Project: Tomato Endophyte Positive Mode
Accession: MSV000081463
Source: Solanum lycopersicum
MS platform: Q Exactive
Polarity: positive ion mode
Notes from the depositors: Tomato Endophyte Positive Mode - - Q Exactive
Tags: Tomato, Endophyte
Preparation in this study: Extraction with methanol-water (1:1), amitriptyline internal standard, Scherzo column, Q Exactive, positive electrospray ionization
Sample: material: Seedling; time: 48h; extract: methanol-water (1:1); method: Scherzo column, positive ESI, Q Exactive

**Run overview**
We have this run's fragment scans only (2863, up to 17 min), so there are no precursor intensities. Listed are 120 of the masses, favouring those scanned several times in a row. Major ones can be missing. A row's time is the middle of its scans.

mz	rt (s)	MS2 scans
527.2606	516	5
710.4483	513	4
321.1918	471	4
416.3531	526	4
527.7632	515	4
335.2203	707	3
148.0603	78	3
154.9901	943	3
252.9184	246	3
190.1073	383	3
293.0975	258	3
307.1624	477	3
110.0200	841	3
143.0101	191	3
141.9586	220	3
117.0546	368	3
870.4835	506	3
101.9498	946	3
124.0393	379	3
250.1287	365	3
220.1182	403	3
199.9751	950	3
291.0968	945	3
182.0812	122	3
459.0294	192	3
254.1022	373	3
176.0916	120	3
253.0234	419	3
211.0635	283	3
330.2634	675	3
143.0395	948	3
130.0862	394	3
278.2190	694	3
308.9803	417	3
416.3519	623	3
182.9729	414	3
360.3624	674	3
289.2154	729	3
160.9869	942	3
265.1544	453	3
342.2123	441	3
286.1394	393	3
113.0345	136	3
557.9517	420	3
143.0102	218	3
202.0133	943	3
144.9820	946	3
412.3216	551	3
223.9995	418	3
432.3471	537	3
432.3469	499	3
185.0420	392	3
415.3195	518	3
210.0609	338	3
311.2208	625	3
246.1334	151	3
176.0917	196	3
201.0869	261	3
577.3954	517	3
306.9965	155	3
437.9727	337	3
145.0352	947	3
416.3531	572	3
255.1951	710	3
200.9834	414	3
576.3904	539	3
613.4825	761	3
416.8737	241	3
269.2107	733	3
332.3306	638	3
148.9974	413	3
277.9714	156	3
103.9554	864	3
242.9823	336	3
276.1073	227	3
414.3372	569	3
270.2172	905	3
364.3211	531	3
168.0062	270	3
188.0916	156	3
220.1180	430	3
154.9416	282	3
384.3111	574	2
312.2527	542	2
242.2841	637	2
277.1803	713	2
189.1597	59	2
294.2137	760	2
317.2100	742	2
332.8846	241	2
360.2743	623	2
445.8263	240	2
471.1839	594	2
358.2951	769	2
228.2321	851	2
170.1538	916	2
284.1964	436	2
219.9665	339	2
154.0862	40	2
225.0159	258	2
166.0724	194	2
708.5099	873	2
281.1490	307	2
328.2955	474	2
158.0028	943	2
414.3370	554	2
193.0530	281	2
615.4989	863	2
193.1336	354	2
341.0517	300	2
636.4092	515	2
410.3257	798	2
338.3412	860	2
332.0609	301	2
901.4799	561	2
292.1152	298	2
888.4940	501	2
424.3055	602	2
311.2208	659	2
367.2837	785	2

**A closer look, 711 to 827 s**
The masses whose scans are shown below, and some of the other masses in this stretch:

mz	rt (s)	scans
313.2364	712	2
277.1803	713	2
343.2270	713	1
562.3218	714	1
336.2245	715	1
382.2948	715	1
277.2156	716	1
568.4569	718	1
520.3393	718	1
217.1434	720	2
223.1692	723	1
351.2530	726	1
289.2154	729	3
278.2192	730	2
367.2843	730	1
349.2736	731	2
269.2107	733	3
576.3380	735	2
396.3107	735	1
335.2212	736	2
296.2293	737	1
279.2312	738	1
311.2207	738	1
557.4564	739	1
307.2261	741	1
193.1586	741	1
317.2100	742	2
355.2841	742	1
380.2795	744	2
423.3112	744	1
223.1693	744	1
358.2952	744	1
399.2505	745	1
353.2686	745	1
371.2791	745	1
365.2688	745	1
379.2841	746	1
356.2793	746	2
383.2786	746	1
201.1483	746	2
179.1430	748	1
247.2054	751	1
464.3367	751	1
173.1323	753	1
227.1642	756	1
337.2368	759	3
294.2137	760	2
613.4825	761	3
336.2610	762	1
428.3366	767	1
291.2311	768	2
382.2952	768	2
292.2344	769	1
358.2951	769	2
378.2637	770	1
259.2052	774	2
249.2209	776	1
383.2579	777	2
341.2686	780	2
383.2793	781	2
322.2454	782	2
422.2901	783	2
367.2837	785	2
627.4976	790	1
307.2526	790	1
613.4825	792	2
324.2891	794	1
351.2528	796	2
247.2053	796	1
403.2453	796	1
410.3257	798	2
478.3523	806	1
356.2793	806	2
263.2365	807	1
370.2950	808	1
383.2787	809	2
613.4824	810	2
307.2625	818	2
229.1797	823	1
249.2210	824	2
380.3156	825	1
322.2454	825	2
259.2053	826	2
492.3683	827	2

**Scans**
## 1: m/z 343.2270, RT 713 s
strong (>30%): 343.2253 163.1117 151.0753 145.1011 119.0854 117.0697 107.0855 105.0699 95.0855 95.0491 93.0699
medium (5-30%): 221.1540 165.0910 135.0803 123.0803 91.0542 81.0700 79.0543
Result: The ion is C22H31O3+.
Fragment ions:
343.2253 = C22H31O3+ (precursor)
221.1540 = C14H21O2+
165.0910 = C10H13O2+
163.1117 = C11H15O+
151.0753 = C9H11O2+
145.1011 = C11H13+
135.0803 = C9H11O+
123.0803 = C8H11O+
119.0854 = C9H11+
117.0697 = C9H9+
107.0855 = C8H11+
105.0699 = C8H9+
95.0855 = C7H11+
95.0491 = C6H7O+
93.0699 = C7H9+
91.0542 = C7H7+
81.0700 = C6H9+
79.0543 = C6H7+

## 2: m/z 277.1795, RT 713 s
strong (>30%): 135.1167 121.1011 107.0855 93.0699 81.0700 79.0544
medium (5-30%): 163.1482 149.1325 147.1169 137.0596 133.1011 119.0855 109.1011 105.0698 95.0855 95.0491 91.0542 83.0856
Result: The ion is C17H25O3+.
Fragment ions:
163.1482 = C12H19+
149.1325 = C11H17+
147.1169 = C11H15+
137.0596 = C8H9O2+
135.1167 = C10H15+
133.1011 = C10H13+
121.1011 = C9H13+
119.0855 = C9H11+
109.1011 = C8H13+
107.0855 = C8H11+
105.0698 = C8H9+
95.0855 = C7H11+
95.0491 = C6H7O+
93.0699 = C7H9+
91.0542 = C7H7+
83.0856 = C6H11+
81.0700 = C6H9+
79.0544 = C6H7+

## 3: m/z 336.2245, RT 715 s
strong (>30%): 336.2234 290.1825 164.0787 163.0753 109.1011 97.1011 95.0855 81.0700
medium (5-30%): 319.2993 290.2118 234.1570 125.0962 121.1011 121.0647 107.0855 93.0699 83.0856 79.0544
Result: The ion is C20H31O4+. The selected precursor is its M+1 isotope peak.

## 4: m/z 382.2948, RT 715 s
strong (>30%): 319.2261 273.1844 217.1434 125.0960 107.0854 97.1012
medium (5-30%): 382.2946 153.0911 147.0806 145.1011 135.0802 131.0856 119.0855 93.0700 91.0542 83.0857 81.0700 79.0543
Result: Best ion formula, uncertain: C22H40NO4+.
Fragment ions:
382.2946 = C22H40NO4+ (precursor)
319.2261 = C20H31O3+
217.1434 = C11H21O4+
153.0911 = C9H13O2+
147.0806 = C10H11O+
145.1011 = C11H13+
135.0802 = C9H11O+
131.0856 = C10H11+
125.0960 = C8H13O+
119.0855 = C9H11+
107.0854 = C8H11+
97.1012 = C7H13+
93.0700 = C7H9+
91.0542 = C7H7+
83.0857 = C6H11+
81.0700 = C6H9+
79.0543 = C6H7+

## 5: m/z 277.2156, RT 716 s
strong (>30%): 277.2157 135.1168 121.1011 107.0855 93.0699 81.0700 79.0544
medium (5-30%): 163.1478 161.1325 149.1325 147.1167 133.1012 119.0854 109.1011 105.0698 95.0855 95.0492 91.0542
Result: The ion is C18H29O2+.
Fragment ions:
277.2157 = C18H29O2+ (precursor)
163.1478 = C12H19+
161.1325 = C12H17+
149.1325 = C11H17+
147.1167 = C11H15+
135.1168 = C10H15+
133.1012 = C10H13+
121.1011 = C9H13+
119.0854 = C9H11+
109.1011 = C8H13+
107.0855 = C8H11+
105.0698 = C8H9+
95.0855 = C7H11+
95.0492 = C6H7O+
93.0699 = C7H9+
91.0542 = C7H7+
81.0700 = C6H9+
79.0544 = C6H7+

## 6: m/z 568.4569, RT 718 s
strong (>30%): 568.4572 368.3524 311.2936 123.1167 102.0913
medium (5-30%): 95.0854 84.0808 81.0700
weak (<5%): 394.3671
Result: The ion is C33H62NO6+. Class: Fatty Acyls.
Fragment ions:
568.4572 = C33H62NO6+ (precursor)
394.3671 = C25H48NO2+
368.3524 = C23H46NO2+
311.2936 = C20H39O2+
123.1167 = C9H15+
102.0913 = C5H12NO+
95.0854 = C7H11+
84.0808 = C5H10N+
81.0700 = C6H9+

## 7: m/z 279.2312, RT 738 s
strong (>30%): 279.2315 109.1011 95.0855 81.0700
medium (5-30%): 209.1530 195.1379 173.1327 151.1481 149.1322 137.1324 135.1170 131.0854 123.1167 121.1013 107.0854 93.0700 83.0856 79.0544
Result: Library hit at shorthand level: FA 18:3 | C18H30O2 | [M+H]+. Class: fatty acid.
Fragment ions:
279.2315 = C18H31O2+ (precursor)
209.1530 = C13H21O2+ (loss of C5H10)
195.1379 = C12H19O2+ (loss of C6H12)
151.1481 = C11H19+
149.1322 = C11H17+
137.1324 = C10H17+
135.1170 = C10H15+
131.0854 = C10H11+
123.1167 = C9H15+
121.1013 = C9H13+
109.1011 = C8H13+
107.0854 = C8H11+
95.0855 = C7H11+
93.0700 = C7H9+
83.0856 = C6H11+
81.0700 = C6H9+
79.0544 = C6H7+

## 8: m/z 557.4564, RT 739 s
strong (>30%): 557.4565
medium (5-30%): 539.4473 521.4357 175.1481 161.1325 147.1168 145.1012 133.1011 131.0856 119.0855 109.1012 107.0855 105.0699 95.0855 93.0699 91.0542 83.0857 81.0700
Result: Appears at about the same time as scan 7, and the two masses fit one molecule, C18H30O2, as [M+H]+ there and [2M+H]+ here. The ion is then C36H61O4+.
Fragment ions:
557.4565 = C36H61O4+ (precursor)
539.4473 = C36H59O3+ (loss of H2O)
521.4357 = C36H57O2+ (loss of 2 H2O)
175.1481 = C13H19+
161.1325 = C12H17+
147.1168 = C11H15+
145.1012 = C11H13+
133.1011 = C10H13+
131.0856 = C10H11+
119.0855 = C9H11+
109.1012 = C8H13+
107.0855 = C8H11+
105.0699 = C8H9+
95.0855 = C7H11+
93.0699 = C7H9+
91.0542 = C7H7+
83.0857 = C6H11+
81.0700 = C6H9+

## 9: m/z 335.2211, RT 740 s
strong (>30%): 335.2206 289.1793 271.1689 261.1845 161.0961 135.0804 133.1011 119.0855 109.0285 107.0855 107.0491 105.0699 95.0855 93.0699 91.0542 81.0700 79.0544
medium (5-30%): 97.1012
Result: The ion is C20H31O4+.
Fragment ions:
335.2206 = C20H31O4+ (precursor)
289.1793 = C18H25O3+ (loss of C2H6O)
271.1689 = C18H23O2+
261.1845 = C17H25O2+ (loss of C3H6O2)
161.0961 = C11H13O+
135.0804 = C9H11O+
133.1011 = C10H13+
119.0855 = C9H11+
109.0285 = C6H5O2+
107.0855 = C8H11+
107.0491 = C7H7O+
105.0699 = C8H9+
97.1012 = C7H13+
95.0855 = C7H11+
93.0699 = C7H9+
91.0542 = C7H7+
81.0700 = C6H9+
79.0544 = C6H7+

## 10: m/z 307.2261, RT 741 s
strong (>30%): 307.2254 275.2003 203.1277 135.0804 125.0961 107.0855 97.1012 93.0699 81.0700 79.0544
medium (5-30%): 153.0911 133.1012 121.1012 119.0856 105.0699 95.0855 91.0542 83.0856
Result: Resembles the [M+H-H2O]+ spectrum of FA 18:3;O2 (m/z 293.2111); the precursor differs by +CH2. That gives C19H31O3+. Reads as one more CH2 (methylated form or homolog). Treat the relationship as a lead only.
Fragment ions:
307.2254 = C19H31O3+ (precursor)
275.2003 = C18H27O2+ (loss of CH4O)
135.0804 = C9H11O+
133.1012 = C10H13+
125.0961 = C8H13O+
121.1012 = C9H13+
119.0856 = C9H11+
107.0855 = C8H11+
105.0699 = C8H9+
97.1012 = C7H13+
95.0855 = C7H11+
93.0699 = C7H9+
91.0542 = C7H7+
83.0856 = C6H11+
81.0700 = C6H9+
79.0544 = C6H7+

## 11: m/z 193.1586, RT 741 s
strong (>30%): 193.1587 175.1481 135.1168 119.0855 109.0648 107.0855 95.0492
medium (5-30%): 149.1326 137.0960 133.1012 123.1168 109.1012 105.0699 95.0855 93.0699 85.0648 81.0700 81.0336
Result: The ion is C13H21O+.
Fragment ions:
193.1587 = C13H21O+ (precursor)
175.1481 = C13H19+ (loss of H2O)
149.1326 = C11H17+ (loss of C2H4O)
137.0960 = C9H13O+ (loss of C4H8)
135.1168 = C10H15+ (loss of C3H6O)
133.1012 = C10H13+ (loss of C3H8O)
123.1168 = C9H15+ (loss of C4H6O)
119.0855 = C9H11+ (loss of C4H10O)
109.1012 = C8H13+ (loss of C5H8O)
109.0648 = C7H9O+ (loss of C6H12)
107.0855 = C8H11+ (loss of C5H10O)
105.0699 = C8H9+ (loss of C5H12O)
95.0855 = C7H11+ (loss of C6H10O)
95.0492 = C6H7O+ (loss of C7H14)
93.0699 = C7H9+
85.0648 = C5H9O+
81.0700 = C6H9+
81.0336 = C5H5O+
Candidates for C13H20O [M+H]+, with the chance of each:
Ionone, CC(=O)C=CC1C(C)=CCCC1(C)C (39%)
pseudoionone, CC(=O)C=CC=C(C)CCC=C(C)C (10%)
7-methyl-4-propan-2-yl-1,3,3a,4,5,7a-hexahydroinden-2-one, CC1=CCC(C(C)C)C2CC(=O)CC12 (4%)
something else (47%)

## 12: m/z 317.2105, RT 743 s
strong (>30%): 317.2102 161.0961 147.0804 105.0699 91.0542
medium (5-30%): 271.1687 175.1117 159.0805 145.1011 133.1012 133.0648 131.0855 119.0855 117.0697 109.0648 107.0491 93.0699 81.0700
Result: The ion is C20H29O3+.
Fragment ions:
317.2102 = C20H29O3+ (precursor)
271.1687 = C18H23O2+ (loss of C2H6O)
175.1117 = C12H15O+
161.0961 = C11H13O+
159.0805 = C11H11O+
147.0804 = C10H11O+
145.1011 = C11H13+
133.1012 = C10H13+
133.0648 = C9H9O+
131.0855 = C10H11+
119.0855 = C9H11+
117.0697 = C9H9+
109.0648 = C7H9O+
107.0491 = C7H7O+
105.0699 = C8H9+
93.0699 = C7H9+
91.0542 = C7H7+
81.0700 = C6H9+

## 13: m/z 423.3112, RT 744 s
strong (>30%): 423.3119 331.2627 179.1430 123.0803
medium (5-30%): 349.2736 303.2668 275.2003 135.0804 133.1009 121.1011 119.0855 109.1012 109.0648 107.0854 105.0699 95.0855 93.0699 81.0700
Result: The ion is C25H43O5+.
Fragment ions:
423.3119 = C25H43O5+ (precursor)
349.2736 = C22H37O3+ (loss of C3H6O2)
331.2627 = C22H35O2+ (loss of C3H8O3)
303.2668 = C21H35O+
275.2003 = C18H27O2+
179.1430 = C12H19O+
135.0804 = C9H11O+
133.1009 = C10H13+
123.0803 = C8H11O+
121.1011 = C9H13+
119.0855 = C9H11+
109.1012 = C8H13+
109.0648 = C7H9O+
107.0854 = C8H11+
105.0699 = C8H9+
95.0855 = C7H11+
93.0699 = C7H9+
81.0700 = C6H9+

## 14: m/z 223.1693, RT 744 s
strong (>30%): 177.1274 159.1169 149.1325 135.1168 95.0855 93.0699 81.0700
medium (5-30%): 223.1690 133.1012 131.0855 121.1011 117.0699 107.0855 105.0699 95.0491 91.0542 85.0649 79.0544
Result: The ion is C14H23O2+.
Fragment ions:
223.1690 = C14H23O2+ (precursor)
177.1274 = C12H17O+ (loss of C2H6O)
159.1169 = C12H15+
149.1325 = C11H17+ (loss of C3H6O2)
135.1168 = C10H15+ (loss of C4H8O2)
133.1012 = C10H13+ (loss of C4H10O2)
121.1011 = C9H13+
117.0699 = C9H9+
107.0855 = C8H11+
105.0699 = C8H9+
95.0855 = C7H11+
95.0491 = C6H7O+
93.0699 = C7H9+
91.0542 = C7H7+
85.0649 = C5H9O+
81.0700 = C6H9+
79.0544 = C6H7+

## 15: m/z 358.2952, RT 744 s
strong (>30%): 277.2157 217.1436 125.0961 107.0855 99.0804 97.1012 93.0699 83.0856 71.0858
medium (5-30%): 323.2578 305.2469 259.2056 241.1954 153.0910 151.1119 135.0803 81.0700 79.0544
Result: Best ion formula, uncertain: C20H40NO4+.
Fragment ions:
323.2578 = C20H35O3+ (loss of H2O + NH3)
305.2469 = C20H33O2+ (loss of 2 H2O + NH3)
277.2157 = C18H29O2+
259.2056 = C18H27O+
241.1954 = C18H25+
217.1436 = C11H21O4+
153.0910 = C9H13O2+
151.1119 = C10H15O+
135.0803 = C9H11O+
125.0961 = C8H13O+
107.0855 = C8H11+
99.0804 = C6H11O+
97.1012 = C7H13+
93.0699 = C7H9+
83.0856 = C6H11+
81.0700 = C6H9+
79.0544 = C6H7+
71.0858 = C5H11+

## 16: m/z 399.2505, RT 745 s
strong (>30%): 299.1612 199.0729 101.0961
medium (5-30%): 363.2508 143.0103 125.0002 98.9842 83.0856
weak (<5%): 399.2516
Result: C18H39O7P, [M+H]+: Tri(butoxyethyl)phosphate or an isomer (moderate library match). CCCCOCCOP(=O)(OCCOCCCC)OCCOCCCC. Compound class: Organic acids and derivatives / Organic phosphoric acids and derivatives.
Fragment ions:
399.2516 = C18H40O7P+ (precursor)
299.1612 = C12H28O6P+
199.0729 = C6H16O5P+
143.0103 = C2H8O5P+
125.0002 = C2H6O4P+
101.0961 = C6H13O+
98.9842 = H4O4P+
83.0856 = C6H11+

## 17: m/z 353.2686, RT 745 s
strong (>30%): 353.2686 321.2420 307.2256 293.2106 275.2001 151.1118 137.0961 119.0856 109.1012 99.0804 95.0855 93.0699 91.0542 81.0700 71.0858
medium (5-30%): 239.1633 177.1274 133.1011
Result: Best ion formula, uncertain: C21H37O4+.
Fragment ions:
353.2686 = C21H37O4+ (precursor)
321.2420 = C20H33O3+ (loss of CH4O)
307.2256 = C19H31O3+ (loss of C2H6O)
293.2106 = C18H29O3+ (loss of C3H8O)
275.2001 = C18H27O2+
239.1633 = C14H23O3+
177.1274 = C12H17O+
151.1118 = C10H15O+
137.0961 = C9H13O+
133.1011 = C10H13+
119.0856 = C9H11+
109.1012 = C8H13+
99.0804 = C6H11O+
95.0855 = C7H11+
93.0699 = C7H9+
91.0542 = C7H7+
81.0700 = C6H9+
71.0858 = C5H11+

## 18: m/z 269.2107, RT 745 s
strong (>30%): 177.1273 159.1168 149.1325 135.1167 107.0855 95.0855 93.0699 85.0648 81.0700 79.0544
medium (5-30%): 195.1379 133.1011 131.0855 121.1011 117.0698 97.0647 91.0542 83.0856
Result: Best ion formula, uncertain: C16H29O3+.
Fragment ions:
195.1379 = C12H19O2+ (loss of C4H10O)
149.1325 = C11H17+
135.1167 = C10H15+
133.1011 = C10H13+
131.0855 = C10H11+
121.1011 = C9H13+
117.0698 = C9H9+
107.0855 = C8H11+
97.0647 = C6H9O+
95.0855 = C7H11+
93.0699 = C7H9+
91.0542 = C7H7+
85.0648 = C5H9O+
83.0856 = C6H11+
81.0700 = C6H9+
79.0544 = C6H7+

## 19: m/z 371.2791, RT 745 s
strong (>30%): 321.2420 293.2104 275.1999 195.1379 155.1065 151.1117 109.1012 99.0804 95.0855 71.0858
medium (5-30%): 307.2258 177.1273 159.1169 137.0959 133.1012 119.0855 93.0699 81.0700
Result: Likely formula C21H38O5 ([M+H]+, ion C21H39O5+).
Fragment ions:
321.2420 = C20H33O3+
307.2258 = C19H31O3+
293.2104 = C18H29O3+
275.1999 = C18H27O2+
195.1379 = C12H19O2+
177.1273 = C12H17O+
159.1169 = C12H15+
155.1065 = C9H15O2+
151.1117 = C10H15O+
137.0959 = C9H13O+
133.1012 = C10H13+
119.0855 = C9H11+
109.1012 = C8H13+
99.0804 = C6H11O+
95.0855 = C7H11+
93.0699 = C7H9+
81.0700 = C6H9+
71.0858 = C5H11+

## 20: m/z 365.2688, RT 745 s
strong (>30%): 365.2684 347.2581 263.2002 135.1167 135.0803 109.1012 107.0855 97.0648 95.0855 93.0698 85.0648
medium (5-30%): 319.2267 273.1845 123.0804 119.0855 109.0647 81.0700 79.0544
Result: The ion is C22H37O4+.
Fragment ions:
365.2684 = C22H37O4+ (precursor)
347.2581 = C22H35O3+ (loss of H2O)
319.2267 = C20H31O3+ (loss of C2H6O)
263.2002 = C17H27O2+
135.1167 = C10H15+
135.0803 = C9H11O+
123.0804 = C8H11O+
119.0855 = C9H11+
109.1012 = C8H13+
109.0647 = C7H9O+
107.0855 = C8H11+
97.0648 = C6H9O+
95.0855 = C7H11+
93.0698 = C7H9+
85.0648 = C5H9O+
81.0700 = C6H9+
79.0544 = C6H7+

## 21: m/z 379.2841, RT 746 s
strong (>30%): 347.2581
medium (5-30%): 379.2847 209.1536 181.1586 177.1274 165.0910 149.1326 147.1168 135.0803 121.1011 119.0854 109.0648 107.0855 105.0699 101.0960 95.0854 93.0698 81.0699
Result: The ion is C23H39O4+.
Fragment ions:
379.2847 = C23H39O4+ (precursor)
347.2581 = C22H35O3+ (loss of CH4O)
209.1536 = C13H21O2+
181.1586 = C12H21O+
177.1274 = C12H17O+
165.0910 = C10H13O2+
149.1326 = C11H17+
147.1168 = C11H15+
135.0803 = C9H11O+
121.1011 = C9H13+
119.0854 = C9H11+
109.0648 = C7H9O+
107.0855 = C8H11+
105.0699 = C8H9+
101.0960 = C6H13O+
95.0854 = C7H11+
93.0698 = C7H9+
81.0699 = C6H9+

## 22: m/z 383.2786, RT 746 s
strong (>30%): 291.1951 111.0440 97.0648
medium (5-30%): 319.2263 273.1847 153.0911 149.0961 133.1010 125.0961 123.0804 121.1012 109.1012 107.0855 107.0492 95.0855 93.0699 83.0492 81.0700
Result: The ion is C22H39O5+.
Fragment ions:
319.2263 = C20H31O3+
153.0911 = C9H13O2+
149.0961 = C10H13O+
133.1010 = C10H13+
125.0961 = C8H13O+
123.0804 = C8H11O+
121.1012 = C9H13+
111.0440 = C6H7O2+
109.1012 = C8H13+
107.0855 = C8H11+
107.0492 = C7H7O+
97.0648 = C6H9O+
95.0855 = C7H11+
93.0699 = C7H9+
83.0492 = C5H7O+
81.0700 = C6H9+

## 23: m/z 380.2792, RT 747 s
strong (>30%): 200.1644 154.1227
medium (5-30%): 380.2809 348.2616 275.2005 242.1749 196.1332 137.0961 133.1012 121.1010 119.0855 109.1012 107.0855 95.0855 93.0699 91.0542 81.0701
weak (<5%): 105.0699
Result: The ion is C22H38NO4+.
Fragment ions:
380.2809 = C22H38NO4+ (precursor)
275.2005 = C18H27O2+
242.1749 = C13H24NO3+
200.1644 = C11H22NO2+
196.1332 = C11H18NO2+
154.1227 = C9H16NO+
137.0961 = C9H13O+
133.1012 = C10H13+
121.1010 = C9H13+
119.0855 = C9H11+
109.1012 = C8H13+
107.0855 = C8H11+
105.0699 = C8H9+
95.0855 = C7H11+
93.0699 = C7H9+
91.0542 = C7H7+
81.0701 = C6H9+

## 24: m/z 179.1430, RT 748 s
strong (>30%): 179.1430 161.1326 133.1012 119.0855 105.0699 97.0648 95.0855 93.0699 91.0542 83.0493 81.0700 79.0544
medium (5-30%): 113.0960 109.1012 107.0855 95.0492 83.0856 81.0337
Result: The ion is C12H19O+.
Fragment ions:
179.1430 = C12H19O+ (precursor)
161.1326 = C12H17+ (loss of H2O)
133.1012 = C10H13+ (loss of C2H6O)
119.0855 = C9H11+ (loss of C3H8O)
113.0960 = C7H13O+ (loss of C5H6)
109.1012 = C8H13+ (loss of C4H6O)
107.0855 = C8H11+ (loss of C4H8O)
105.0699 = C8H9+ (loss of C4H10O)
97.0648 = C6H9O+ (loss of C6H10)
95.0855 = C7H11+ (loss of C5H8O)
95.0492 = C6H7O+ (loss of C6H12)
93.0699 = C7H9+ (loss of C5H10O)
91.0542 = C7H7+ (loss of C5H12O)
83.0856 = C6H11+ (loss of C6H8O)
83.0493 = C5H7O+ (loss of C7H12)
81.0700 = C6H9+ (loss of C6H10O)
81.0337 = C5H5O+ (loss of C7H14)
79.0544 = C6H7+

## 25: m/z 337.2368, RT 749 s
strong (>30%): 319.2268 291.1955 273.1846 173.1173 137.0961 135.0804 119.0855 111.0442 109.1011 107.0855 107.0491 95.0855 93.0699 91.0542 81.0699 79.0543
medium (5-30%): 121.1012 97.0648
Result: The ion is C20H33O4+.
Fragment ions:
319.2268 = C20H31O3+ (loss of H2O)
291.1955 = C18H27O3+ (loss of C2H6O)
273.1846 = C18H25O2+
173.1173 = C9H17O3+
137.0961 = C9H13O+
135.0804 = C9H11O+
121.1012 = C9H13+
119.0855 = C9H11+
111.0442 = C6H7O2+
109.1011 = C8H13+
107.0855 = C8H11+
107.0491 = C7H7O+
97.0648 = C6H9O+
95.0855 = C7H11+
93.0699 = C7H9+
91.0542 = C7H7+
81.0699 = C6H9+
79.0543 = C6H7+

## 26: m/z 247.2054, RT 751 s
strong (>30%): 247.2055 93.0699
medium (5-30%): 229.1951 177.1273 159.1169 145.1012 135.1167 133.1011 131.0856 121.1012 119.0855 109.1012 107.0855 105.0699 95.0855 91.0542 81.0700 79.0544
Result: The ion is C17H27O+.
Fragment ions:
247.2055 = C17H27O+ (precursor)
229.1951 = C17H25+ (loss of H2O)
177.1273 = C12H17O+ (loss of C5H10)
159.1169 = C12H15+ (loss of C5H12O)
145.1012 = C11H13+
135.1167 = C10H15+
133.1011 = C10H13+
131.0856 = C10H11+
121.1012 = C9H13+
119.0855 = C9H11+
109.1012 = C8H13+
107.0855 = C8H11+
105.0699 = C8H9+
95.0855 = C7H11+
93.0699 = C7H9+
91.0542 = C7H7+
81.0700 = C6H9+
79.0544 = C6H7+

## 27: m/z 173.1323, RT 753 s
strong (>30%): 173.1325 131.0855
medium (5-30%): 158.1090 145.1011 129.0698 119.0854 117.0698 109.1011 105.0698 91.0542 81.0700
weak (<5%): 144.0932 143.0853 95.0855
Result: The ion is C13H17+.
Fragment ions:
173.1325 = C13H17+ (precursor)
145.1011 = C11H13+ (loss of C2H4)
143.0853 = C11H11+ (loss of C2H6)
131.0855 = C10H11+ (loss of C3H6)
129.0698 = C10H9+ (loss of C3H8)
119.0854 = C9H11+ (loss of C4H6)
117.0698 = C9H9+ (loss of C4H8)
109.1011 = C8H13+ (loss of C5H4)
105.0698 = C8H9+ (loss of C5H8)
95.0855 = C7H11+ (loss of C6H6)
91.0542 = C7H7+ (loss of C6H10)
81.0700 = C6H9+ (loss of C7H8)

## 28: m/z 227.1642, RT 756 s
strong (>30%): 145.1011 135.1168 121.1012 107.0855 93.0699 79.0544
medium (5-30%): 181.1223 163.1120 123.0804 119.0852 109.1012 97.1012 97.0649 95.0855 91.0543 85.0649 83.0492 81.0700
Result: A weak lead: FA 11:2;O ethyl ester, C13H22O3, [M+H]+.
Fragment ions:
181.1223 = C11H17O2+ (loss of C2H6O)
163.1120 = C11H15O+
145.1011 = C11H13+
135.1168 = C10H15+ (loss of C3H8O3)
123.0804 = C8H11O+
121.1012 = C9H13+
119.0852 = C9H11+
109.1012 = C8H13+
107.0855 = C8H11+
97.1012 = C7H13+
97.0649 = C6H9O+
95.0855 = C7H11+
93.0699 = C7H9+
91.0543 = C7H7+
85.0649 = C5H9O+
83.0492 = C5H7O+
81.0700 = C6H9+
79.0544 = C6H7+

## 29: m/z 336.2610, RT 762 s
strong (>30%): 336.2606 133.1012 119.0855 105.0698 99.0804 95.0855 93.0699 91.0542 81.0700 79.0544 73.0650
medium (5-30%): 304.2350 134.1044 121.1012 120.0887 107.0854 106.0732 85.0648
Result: The ion is C21H35O3+. The selected precursor is its M+1 isotope peak.

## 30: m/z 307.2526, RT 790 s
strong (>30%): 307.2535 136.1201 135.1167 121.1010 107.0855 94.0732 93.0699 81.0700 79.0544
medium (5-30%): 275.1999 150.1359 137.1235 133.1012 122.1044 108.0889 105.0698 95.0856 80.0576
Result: Fragments with one fitting formula: 107.0855 C8H11+, 105.0698 C8H9+, 95.0856 C7H11+, 93.0699 C7H9+, 81.0700 C6H9+, 79.0544 C6H7+.

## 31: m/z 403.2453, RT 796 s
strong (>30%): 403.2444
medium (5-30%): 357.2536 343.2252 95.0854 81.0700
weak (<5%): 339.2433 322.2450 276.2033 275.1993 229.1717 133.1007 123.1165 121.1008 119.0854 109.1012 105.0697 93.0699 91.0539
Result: Best ion formula, uncertain: C22H36NaO5+.
Fragment ions:
403.2444 = C22H36NaO5+ (precursor)
343.2252 = C20H32NaO3+ (loss of C2H4O2)
133.1007 = C10H13+
123.1165 = C9H15+
121.1008 = C9H13+
119.0854 = C9H11+
109.1012 = C8H13+
105.0697 = C8H9+
95.0854 = C7H11+
93.0699 = C7H9+
91.0539 = C7H7+
81.0700 = C6H9+

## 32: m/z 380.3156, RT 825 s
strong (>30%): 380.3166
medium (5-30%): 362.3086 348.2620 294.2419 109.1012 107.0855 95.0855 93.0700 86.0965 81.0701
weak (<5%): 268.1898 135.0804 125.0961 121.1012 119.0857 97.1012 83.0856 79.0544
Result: Best ion formula, uncertain: C23H42NO3+.
Fragment ions:
380.3166 = C23H42NO3+ (precursor)
294.2419 = C18H32NO2+ (loss of C5H10O)
268.1898 = C15H26NO3+
135.0804 = C9H11O+
125.0961 = C8H13O+
121.1012 = C9H13+
119.0857 = C9H11+
109.1012 = C8H13+
107.0855 = C8H11+
97.1012 = C7H13+
95.0855 = C7H11+
93.0700 = C7H9+
86.0965 = C5H12N+
83.0856 = C6H11+
81.0701 = C6H9+
79.0544 = C6H7+

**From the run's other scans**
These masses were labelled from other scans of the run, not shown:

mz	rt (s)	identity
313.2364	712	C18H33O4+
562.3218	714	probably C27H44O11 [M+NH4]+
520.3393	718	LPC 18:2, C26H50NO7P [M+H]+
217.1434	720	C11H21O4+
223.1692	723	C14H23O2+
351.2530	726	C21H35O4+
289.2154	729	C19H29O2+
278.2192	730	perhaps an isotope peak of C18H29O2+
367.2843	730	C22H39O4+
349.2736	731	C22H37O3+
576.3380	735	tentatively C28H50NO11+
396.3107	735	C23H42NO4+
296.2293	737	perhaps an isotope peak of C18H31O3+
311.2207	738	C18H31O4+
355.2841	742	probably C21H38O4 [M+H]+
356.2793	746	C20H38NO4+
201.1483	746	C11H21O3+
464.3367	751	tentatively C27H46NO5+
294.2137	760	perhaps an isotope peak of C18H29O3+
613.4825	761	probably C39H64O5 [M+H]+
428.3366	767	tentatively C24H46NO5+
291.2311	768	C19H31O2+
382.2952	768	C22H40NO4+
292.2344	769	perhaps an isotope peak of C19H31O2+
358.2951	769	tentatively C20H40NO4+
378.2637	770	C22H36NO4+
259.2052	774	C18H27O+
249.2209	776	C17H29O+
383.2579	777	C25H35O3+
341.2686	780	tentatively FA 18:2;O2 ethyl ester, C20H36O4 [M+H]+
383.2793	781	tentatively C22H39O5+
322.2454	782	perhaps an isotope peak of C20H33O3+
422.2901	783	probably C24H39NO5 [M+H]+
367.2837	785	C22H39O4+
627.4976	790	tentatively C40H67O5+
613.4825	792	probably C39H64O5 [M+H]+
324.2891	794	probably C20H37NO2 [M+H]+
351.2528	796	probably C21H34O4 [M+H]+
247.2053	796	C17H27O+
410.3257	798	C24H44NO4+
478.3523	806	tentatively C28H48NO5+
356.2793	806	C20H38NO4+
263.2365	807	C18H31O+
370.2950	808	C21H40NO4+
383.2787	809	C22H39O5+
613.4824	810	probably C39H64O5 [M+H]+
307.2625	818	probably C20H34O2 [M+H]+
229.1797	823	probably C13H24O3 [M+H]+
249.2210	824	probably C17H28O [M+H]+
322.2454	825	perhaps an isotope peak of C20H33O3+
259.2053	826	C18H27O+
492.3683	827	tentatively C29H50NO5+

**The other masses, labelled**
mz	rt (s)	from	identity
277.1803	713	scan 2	C17H25O3+
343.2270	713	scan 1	C22H31O3+
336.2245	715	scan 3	perhaps an isotope peak of C20H31O4+
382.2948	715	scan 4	tentatively C22H40NO4+
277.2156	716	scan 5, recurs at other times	C18H29O2+ (perhaps background, or a peak's tail)
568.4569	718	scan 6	C33H62NO6+
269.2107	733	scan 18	tentatively C16H29O3+
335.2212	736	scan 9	C20H31O4+
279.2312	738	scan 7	putatively FA 18:3, C18H30O2 [M+H]+
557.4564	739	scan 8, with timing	probably [2M+H]+ of the molecule that gives 279.2312 (putatively FA 18:3)
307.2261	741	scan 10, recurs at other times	C19H31O3+ (perhaps background, or a peak's tail)
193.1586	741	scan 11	C13H21O+
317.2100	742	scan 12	C20H29O3+
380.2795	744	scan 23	C22H38NO4+
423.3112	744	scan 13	C25H43O5+
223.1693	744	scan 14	C14H23O2+
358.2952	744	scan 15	tentatively C20H40NO4+
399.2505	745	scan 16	tentatively Tri(butoxyethyl)phosphate or an isomer, C18H39O7P [M+H]+, usually a lab contaminant
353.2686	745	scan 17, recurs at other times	tentatively C21H37O4+ (perhaps background, or a peak's tail)
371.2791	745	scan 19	probably C21H38O5 [M+H]+
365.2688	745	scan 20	C22H37O4+
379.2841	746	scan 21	C23H39O4+
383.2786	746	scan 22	C22H39O5+
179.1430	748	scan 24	C12H19O+
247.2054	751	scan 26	C17H27O+
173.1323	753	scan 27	C13H17+
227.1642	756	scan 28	tentatively FA 11:2;O ethyl ester, C13H22O3 [M+H]+
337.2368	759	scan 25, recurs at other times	C20H33O4+ (perhaps background, or a peak's tail)
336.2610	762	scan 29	perhaps an isotope peak of C21H35O3+
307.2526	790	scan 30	unlabelled
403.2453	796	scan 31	tentatively C22H36NaO5+
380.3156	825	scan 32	tentatively C23H42NO3+

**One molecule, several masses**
- At 738 s, 2 masses probably come from one molecule, putatively FA 18:3 (C18H30O2): 279.2312 [M+H]+ and 557.4564 [2M+H]+.